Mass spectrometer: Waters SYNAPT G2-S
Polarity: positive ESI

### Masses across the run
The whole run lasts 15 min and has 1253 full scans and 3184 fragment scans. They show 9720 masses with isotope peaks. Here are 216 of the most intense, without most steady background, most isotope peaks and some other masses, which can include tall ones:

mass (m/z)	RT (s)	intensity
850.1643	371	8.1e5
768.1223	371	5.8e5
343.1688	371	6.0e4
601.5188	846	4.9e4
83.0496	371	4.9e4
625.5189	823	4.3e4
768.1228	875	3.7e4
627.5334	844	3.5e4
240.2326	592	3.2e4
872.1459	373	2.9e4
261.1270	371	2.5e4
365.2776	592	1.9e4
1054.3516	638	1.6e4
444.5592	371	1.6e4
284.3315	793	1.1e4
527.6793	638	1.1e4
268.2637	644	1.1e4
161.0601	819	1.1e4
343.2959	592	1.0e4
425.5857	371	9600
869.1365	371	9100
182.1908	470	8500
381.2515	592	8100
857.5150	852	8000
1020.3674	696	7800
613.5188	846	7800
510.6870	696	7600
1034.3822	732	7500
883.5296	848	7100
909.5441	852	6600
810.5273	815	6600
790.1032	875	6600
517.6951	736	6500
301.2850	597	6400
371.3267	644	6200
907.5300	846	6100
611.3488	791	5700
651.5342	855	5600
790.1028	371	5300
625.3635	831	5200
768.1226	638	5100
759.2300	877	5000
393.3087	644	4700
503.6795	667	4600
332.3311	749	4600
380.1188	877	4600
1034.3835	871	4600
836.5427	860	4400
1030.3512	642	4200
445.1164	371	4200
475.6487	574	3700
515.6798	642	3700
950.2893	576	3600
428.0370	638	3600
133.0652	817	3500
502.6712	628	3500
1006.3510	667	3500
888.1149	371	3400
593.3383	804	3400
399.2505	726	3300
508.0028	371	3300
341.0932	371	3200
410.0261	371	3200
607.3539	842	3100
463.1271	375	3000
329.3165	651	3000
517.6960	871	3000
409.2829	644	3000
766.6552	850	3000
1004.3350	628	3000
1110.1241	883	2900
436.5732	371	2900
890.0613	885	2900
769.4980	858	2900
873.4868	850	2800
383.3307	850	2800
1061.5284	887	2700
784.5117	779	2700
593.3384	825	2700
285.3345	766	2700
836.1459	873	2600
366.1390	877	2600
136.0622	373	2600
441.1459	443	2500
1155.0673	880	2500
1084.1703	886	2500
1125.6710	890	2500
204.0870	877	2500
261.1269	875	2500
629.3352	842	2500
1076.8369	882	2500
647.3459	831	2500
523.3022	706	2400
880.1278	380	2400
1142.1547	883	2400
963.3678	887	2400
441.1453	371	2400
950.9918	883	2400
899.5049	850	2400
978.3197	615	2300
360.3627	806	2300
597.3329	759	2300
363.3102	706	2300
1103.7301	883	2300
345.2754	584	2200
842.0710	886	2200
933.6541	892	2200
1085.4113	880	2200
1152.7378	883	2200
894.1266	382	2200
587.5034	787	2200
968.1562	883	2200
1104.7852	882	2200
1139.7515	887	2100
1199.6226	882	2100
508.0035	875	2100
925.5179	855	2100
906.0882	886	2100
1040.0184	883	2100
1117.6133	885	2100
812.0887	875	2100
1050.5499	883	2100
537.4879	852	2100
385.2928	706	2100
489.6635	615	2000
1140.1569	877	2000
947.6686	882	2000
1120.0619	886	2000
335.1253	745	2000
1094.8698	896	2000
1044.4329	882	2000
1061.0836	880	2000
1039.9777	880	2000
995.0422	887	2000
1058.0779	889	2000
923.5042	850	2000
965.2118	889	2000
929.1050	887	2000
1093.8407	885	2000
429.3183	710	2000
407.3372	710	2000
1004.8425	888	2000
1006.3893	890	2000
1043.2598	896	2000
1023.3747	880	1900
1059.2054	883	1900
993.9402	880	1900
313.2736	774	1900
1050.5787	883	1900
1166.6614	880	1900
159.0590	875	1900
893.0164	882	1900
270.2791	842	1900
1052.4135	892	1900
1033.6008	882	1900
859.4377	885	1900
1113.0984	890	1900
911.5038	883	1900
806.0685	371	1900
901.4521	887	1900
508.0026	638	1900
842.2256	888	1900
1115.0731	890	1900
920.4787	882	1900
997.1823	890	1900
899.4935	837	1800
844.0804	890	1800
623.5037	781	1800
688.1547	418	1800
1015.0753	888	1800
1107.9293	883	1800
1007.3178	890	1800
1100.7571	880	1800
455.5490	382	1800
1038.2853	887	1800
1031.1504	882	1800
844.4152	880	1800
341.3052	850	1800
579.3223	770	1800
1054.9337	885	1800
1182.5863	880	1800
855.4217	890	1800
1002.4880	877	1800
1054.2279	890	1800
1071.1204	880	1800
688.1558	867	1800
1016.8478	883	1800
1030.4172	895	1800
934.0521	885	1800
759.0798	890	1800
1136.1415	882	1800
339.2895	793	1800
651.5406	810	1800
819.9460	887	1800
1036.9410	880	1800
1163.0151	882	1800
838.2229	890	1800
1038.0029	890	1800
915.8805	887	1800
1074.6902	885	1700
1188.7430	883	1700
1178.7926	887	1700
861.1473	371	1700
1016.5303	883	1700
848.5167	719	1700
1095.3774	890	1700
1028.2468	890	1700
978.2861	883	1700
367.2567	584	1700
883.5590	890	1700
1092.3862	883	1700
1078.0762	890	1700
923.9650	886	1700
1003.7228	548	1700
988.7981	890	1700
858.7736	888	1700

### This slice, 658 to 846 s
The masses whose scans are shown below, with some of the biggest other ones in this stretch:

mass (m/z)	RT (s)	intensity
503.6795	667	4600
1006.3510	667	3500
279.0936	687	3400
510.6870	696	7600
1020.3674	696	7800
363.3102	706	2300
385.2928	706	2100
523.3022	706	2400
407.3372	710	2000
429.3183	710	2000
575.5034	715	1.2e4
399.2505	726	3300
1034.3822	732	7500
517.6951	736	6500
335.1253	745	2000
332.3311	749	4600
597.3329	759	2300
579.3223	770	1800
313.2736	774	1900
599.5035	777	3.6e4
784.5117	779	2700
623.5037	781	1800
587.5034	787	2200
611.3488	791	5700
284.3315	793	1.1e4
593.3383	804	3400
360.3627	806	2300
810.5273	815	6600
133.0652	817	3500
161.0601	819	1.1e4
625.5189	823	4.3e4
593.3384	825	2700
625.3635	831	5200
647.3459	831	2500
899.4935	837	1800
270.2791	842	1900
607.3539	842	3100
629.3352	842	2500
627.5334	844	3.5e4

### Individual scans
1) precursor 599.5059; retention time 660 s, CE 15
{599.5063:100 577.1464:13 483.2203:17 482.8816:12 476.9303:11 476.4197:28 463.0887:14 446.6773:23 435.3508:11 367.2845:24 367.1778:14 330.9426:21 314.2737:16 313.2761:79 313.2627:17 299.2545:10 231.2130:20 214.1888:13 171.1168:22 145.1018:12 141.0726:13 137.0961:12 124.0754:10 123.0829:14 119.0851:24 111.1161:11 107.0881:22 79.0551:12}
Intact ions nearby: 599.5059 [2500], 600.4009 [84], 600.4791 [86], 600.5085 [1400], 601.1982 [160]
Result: No confident match or formula.

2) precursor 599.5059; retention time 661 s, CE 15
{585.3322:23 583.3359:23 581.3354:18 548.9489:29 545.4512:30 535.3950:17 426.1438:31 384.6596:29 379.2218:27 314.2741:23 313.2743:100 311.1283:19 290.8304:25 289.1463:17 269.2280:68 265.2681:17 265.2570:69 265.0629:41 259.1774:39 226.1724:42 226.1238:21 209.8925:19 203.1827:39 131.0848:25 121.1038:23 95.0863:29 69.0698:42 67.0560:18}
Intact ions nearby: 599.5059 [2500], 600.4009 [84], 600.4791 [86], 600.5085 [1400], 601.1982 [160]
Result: Not annotated.

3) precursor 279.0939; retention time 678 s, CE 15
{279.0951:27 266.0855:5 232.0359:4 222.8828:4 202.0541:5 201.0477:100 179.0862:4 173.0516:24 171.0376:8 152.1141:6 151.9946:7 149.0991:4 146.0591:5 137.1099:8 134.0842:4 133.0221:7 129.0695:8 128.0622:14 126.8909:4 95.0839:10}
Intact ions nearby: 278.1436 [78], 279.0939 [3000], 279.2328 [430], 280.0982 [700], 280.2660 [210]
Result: Tentatively Triphenylphosphine oxide, O=P(c1ccccc1)(c1ccccc1)c1ccccc1 (C18H15OP, [M+H]+). Confidence 0.66. Likely class: Benzene and substituted derivatives.
Fragment ions:
- 201.0477 C12H10OP+ loss of C6H6
- 279.0951 C18H16OP+ precursor
Possible structures for C18H15OP [M+H]+ (probability):
- Triphenylphosphine oxide, O=P(c1ccccc1)(c1ccccc1)c1ccccc1 0.66
- something else 0.34

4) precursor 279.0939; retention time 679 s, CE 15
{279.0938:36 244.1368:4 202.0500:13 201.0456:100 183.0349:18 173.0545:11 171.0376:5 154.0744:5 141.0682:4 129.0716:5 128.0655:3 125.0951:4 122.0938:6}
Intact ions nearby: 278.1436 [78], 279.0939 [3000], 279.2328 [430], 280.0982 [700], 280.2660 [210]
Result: Tentatively Triphenylphosphine oxide, O=P(c1ccccc1)(c1ccccc1)c1ccccc1 (C18H15OP, [M+H]+). Confidence 0.58. Likely class: Benzene and substituted derivatives. A better scan would help confirm this.
Fragment ions:
- 201.0456 C12H10OP+ loss of C6H6
- 279.0938 C18H16OP+ precursor
Possible structures for C18H15OP [M+H]+ (probability):
- Triphenylphosphine oxide, O=P(c1ccccc1)(c1ccccc1)c1ccccc1 0.58
- something else 0.42

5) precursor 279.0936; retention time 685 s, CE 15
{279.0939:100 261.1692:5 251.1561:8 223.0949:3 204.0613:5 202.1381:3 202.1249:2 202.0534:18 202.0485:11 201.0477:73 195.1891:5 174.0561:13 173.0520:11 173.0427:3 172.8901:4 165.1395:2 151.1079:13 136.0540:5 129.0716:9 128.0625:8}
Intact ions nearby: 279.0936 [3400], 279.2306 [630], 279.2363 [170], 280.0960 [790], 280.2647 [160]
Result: [M+H]+ of C18H15OP: Triphenylphosphine oxide, O=P(c1ccccc1)(c1ccccc1)c1ccccc1. Confidence 1.00. Likely class: Benzene and substituted derivatives.
Fragment ions:
- 201.0477 C12H10OP+ loss of C6H6
- 279.0939 C18H16OP+ precursor
Possible structures for C18H15OP [M+H]+ (probability):
- Triphenylphosphine oxide, O=P(c1ccccc1)(c1ccccc1)c1ccccc1 1.00
- something else 0.00

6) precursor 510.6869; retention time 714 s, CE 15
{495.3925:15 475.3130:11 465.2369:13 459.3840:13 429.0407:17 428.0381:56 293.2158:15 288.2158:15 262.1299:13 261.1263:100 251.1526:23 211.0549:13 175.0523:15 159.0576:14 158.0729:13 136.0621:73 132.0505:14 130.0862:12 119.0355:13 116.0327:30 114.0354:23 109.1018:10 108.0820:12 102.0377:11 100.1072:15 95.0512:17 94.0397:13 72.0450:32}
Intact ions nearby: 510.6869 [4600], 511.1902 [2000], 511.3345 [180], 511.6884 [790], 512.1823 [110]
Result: Not annotated.

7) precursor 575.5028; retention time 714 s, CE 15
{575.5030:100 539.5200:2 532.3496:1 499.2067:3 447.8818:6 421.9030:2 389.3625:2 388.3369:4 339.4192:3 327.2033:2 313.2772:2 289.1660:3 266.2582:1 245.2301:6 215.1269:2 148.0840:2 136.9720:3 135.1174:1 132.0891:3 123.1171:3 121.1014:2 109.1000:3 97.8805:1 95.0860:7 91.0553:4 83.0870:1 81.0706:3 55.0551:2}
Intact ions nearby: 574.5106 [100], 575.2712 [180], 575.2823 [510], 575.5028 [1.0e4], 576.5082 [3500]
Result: Ion formula probably C37H67O4+. The call may need more than this one scan.

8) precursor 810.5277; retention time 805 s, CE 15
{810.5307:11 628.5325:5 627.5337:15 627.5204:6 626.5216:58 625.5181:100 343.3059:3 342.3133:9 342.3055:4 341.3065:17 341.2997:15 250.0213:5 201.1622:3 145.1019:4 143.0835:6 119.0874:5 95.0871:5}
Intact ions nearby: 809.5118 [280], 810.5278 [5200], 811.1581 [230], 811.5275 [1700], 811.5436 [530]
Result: [M+H]+ of PS 38:5, C44H76NO10P (rule-based lipid annotation). Only the total of carbons and double bonds is known.
Fragment ions:
- 143.0835 C11H11+
- 341.2997 C21H41O3+
- 342.3133 C24H40N+
- 626.5216 C37H73NO4P+
- 627.5337 C41H71O4+
- 810.5307 C44H77NO10P+ precursor

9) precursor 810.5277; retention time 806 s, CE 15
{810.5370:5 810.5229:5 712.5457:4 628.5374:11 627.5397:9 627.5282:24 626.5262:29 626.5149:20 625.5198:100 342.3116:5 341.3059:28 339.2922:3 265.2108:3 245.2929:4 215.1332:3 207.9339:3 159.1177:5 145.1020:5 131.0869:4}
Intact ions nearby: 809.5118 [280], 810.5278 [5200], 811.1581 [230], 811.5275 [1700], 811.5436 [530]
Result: Lipid: PS 38:5 (C44H76NO10P, [M+H]+).
Fragment ions:
- 145.1020 C11H13+
- 159.1177 C12H15+
- 341.3059 C21H41O3+
- 712.5457 C44H74NO6+ loss of H3PO4
- 810.5229 C44H77NO10P+ precursor

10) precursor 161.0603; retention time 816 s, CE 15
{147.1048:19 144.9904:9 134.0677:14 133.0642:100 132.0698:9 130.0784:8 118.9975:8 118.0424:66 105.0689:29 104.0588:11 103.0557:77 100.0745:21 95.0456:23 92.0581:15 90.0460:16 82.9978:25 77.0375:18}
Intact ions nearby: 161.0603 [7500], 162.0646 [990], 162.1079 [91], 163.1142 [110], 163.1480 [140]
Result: [M+H-H2O]+ of C10H10O3, probably 4-Methoxycinnamic acid, COc1ccc(C=CC(=O)O)cc1. A better scan would help confirm this. Confidence 0.75.
Fragment ions:
- 77.0375 C6H5+ phenyl
- 105.0689 C8H9+ loss of C2O2
- 133.0642 C9H9O+ loss of CO
Possible structures for C10H10O3 [M+H-H2O]+ (probability):
- 4-Methoxycinnamic acid, COc1ccc(C=CC(=O)O)cc1 0.75
- 3-Methoxycinnamic acid, COc1cccc(C=CC(=O)O)c1 0.03
- something else 0.22

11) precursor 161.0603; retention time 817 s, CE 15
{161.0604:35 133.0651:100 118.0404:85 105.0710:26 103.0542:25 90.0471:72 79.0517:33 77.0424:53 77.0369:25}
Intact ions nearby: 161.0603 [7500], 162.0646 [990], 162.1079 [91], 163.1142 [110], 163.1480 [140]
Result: Composition C10H9O2+; not identified further. A better scan would help confirm this. Confidence 0.94.
Fragment ions:
- 77.0369 C6H5+ loss of C4H4O2
- 103.0542 C8H7+ loss of C2H2O2
- 105.0710 C8H9+ loss of C2O2
- 133.0651 C9H9O+ loss of CO
- 161.0604 C10H9O2+ precursor

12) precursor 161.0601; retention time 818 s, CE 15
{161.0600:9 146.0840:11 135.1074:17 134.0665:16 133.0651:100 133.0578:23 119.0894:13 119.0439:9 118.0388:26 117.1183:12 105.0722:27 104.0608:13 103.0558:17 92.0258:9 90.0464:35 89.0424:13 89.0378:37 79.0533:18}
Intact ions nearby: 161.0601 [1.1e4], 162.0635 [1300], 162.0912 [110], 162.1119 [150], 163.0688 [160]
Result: [M+H-H2O]+ of C10H10O3, probably 4-Methoxycinnamic acid, COc1ccc(C=CC(=O)O)cc1. Confidence 0.77.
Fragment ions:
- 79.0533 C6H7+ loss of C4H2O2
- 89.0378 C7H5+ loss of C3H4O2
- 133.0651 C9H9O+ loss of CO
- 161.0600 C10H9O2+ precursor
Possible structures for C10H10O3 [M+H-H2O]+ (probability):
- 4-Methoxycinnamic acid, COc1ccc(C=CC(=O)O)cc1 0.77
- 3-Methoxycinnamic acid, COc1cccc(C=CC(=O)O)c1 0.03
- something else 0.20

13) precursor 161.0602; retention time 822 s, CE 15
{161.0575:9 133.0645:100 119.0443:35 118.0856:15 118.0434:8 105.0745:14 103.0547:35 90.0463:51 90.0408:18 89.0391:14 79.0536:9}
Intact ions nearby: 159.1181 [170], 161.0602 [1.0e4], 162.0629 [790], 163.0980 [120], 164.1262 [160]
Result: C10H9O2+; most likely C10H8O2 as [M+H]+. No structure assigned. Confidence 0.95.
Fragment ions:
- 79.0536 C6H7+ loss of C4H2O2
- 89.0391 C7H5+ loss of C3H4O2
- 103.0547 C8H7+ loss of C2H2O2
- 133.0645 C9H9O+ loss of CO
- 161.0575 C10H9O2+ precursor
Possible structures (probability):
- 4-Methylcoumarin, Cc1cc(=O)oc2ccccc12 as [M+H]+ 0.26
- 3-Methoxycinnamic acid, COc1cccc(C=CC(=O)O)c1 as [M+H-H2O]+ 0.03
- something else 0.71

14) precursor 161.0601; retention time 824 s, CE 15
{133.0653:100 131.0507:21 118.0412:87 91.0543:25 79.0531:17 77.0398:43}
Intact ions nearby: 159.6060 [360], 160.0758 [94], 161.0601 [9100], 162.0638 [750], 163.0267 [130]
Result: Composition C10H9O2+; not identified further. Confidence 0.99.
Fragment ions:
- 77.0398 C6H5+ loss of C4H4O2
- 79.0531 C6H7+ loss of C4H2O2
- 91.0543 C7H7+ loss of C3H2O2
- 133.0653 C9H9O+ loss of CO

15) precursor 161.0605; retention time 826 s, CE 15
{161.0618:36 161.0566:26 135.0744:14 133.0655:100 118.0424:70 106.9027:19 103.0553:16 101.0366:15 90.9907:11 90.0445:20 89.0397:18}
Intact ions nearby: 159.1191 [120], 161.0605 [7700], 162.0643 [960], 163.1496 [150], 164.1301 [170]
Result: Composition C10H9O2+; not identified further. A better scan would help confirm this. Confidence 0.96.
Fragment ions:
- 89.0397 C7H5+ loss of C3H4O2
- 101.0366 C8H5+ loss of C2H4O2
- 103.0553 C8H7+ loss of C2H2O2
- 133.0655 C9H9O+ loss of CO

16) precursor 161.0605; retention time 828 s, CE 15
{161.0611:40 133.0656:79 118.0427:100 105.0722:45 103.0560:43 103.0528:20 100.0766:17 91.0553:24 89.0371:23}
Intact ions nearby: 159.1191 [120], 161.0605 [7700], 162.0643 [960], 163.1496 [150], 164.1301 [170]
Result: C10H9O2+; most likely C10H10O3 as [M+H-H2O]+. No structure assigned. Confidence 0.75.
Fragment ions:
- 89.0371 C7H5+ loss of C3H4O2
- 91.0553 C7H7+ loss of C3H2O2
- 103.0528 C8H7+ loss of C2H2O2
- 133.0656 C9H9O+ loss of CO
Possible structures for C10H10O3 [M+H-H2O]+ (probability):
- 3-Methoxycinnamic acid, COc1cccc(C=CC(=O)O)c1 0.10
- something else 0.90

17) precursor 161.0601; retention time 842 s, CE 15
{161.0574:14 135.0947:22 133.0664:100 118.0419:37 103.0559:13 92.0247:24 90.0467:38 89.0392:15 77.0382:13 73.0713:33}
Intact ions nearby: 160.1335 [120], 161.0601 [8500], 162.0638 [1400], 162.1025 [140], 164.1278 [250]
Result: Composition C10H9O2+; not identified further.

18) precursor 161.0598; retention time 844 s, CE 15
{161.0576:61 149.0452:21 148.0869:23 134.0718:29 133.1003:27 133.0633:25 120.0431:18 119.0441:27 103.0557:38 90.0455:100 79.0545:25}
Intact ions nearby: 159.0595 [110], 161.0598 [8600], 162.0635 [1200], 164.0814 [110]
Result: Ion formula probably C10H9O2+. Confidence 0.65.
Fragment ions:
- 79.0545 C6H7+ loss of C4H2O2
- 103.0557 C8H7+ loss of C2H2O2
- 133.0633 C9H9O+ loss of CO
- 161.0576 C10H9O2+ precursor
Possible structures for C10H8O2 [M+H]+ (probability):
- 6-methyl-3H-cyclohepta[c]furan-1-one, CC1=C=CC2=C(C=C1)C(=O)OC2 0.08
- Cc1cccc2cc(C=O)oc12 0.03
- 1-(2-benzofuran-5-yl)ethanone, CC(=O)c1ccc2cocc2c1 0.03
- something else 0.86

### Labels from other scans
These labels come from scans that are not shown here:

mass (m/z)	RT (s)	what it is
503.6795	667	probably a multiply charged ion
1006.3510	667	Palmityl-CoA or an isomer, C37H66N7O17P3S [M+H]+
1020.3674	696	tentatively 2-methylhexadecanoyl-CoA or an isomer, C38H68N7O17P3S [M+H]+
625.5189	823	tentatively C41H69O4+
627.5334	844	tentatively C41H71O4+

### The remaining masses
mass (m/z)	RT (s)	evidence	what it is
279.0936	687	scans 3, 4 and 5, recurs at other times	Triphenylphosphine oxide, C18H15OP [M+H]+, usually a lab contaminant (perhaps background, or a peak's tail)
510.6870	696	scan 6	no label
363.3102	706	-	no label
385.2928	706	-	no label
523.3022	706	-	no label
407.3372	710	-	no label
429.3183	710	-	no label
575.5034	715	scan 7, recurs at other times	tentatively C37H67O4+ (perhaps background, or a peak's tail)
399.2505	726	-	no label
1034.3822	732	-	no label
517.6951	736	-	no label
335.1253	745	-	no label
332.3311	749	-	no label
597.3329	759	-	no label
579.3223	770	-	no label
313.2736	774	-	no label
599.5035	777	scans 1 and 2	no label
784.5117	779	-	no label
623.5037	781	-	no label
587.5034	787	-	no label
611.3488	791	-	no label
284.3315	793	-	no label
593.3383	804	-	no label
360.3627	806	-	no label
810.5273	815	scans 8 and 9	PS 38:5, C44H76NO10P [M+H]+
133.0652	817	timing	probably an in-source fragment of the molecule that gives 161.0601 (likely 4-Methoxycinnamic acid)
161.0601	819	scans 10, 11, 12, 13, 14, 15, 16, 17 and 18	likely 4-Methoxycinnamic acid, C10H10O3 [M+H-H2O]+
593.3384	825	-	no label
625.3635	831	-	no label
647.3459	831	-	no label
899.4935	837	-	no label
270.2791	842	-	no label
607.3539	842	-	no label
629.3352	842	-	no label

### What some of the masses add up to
- At 819 s, 2 masses probably come from one molecule, likely 4-Methoxycinnamic acid (C10H10O3): 161.0601 [M+H-H2O]+ and 133.0652 fragment.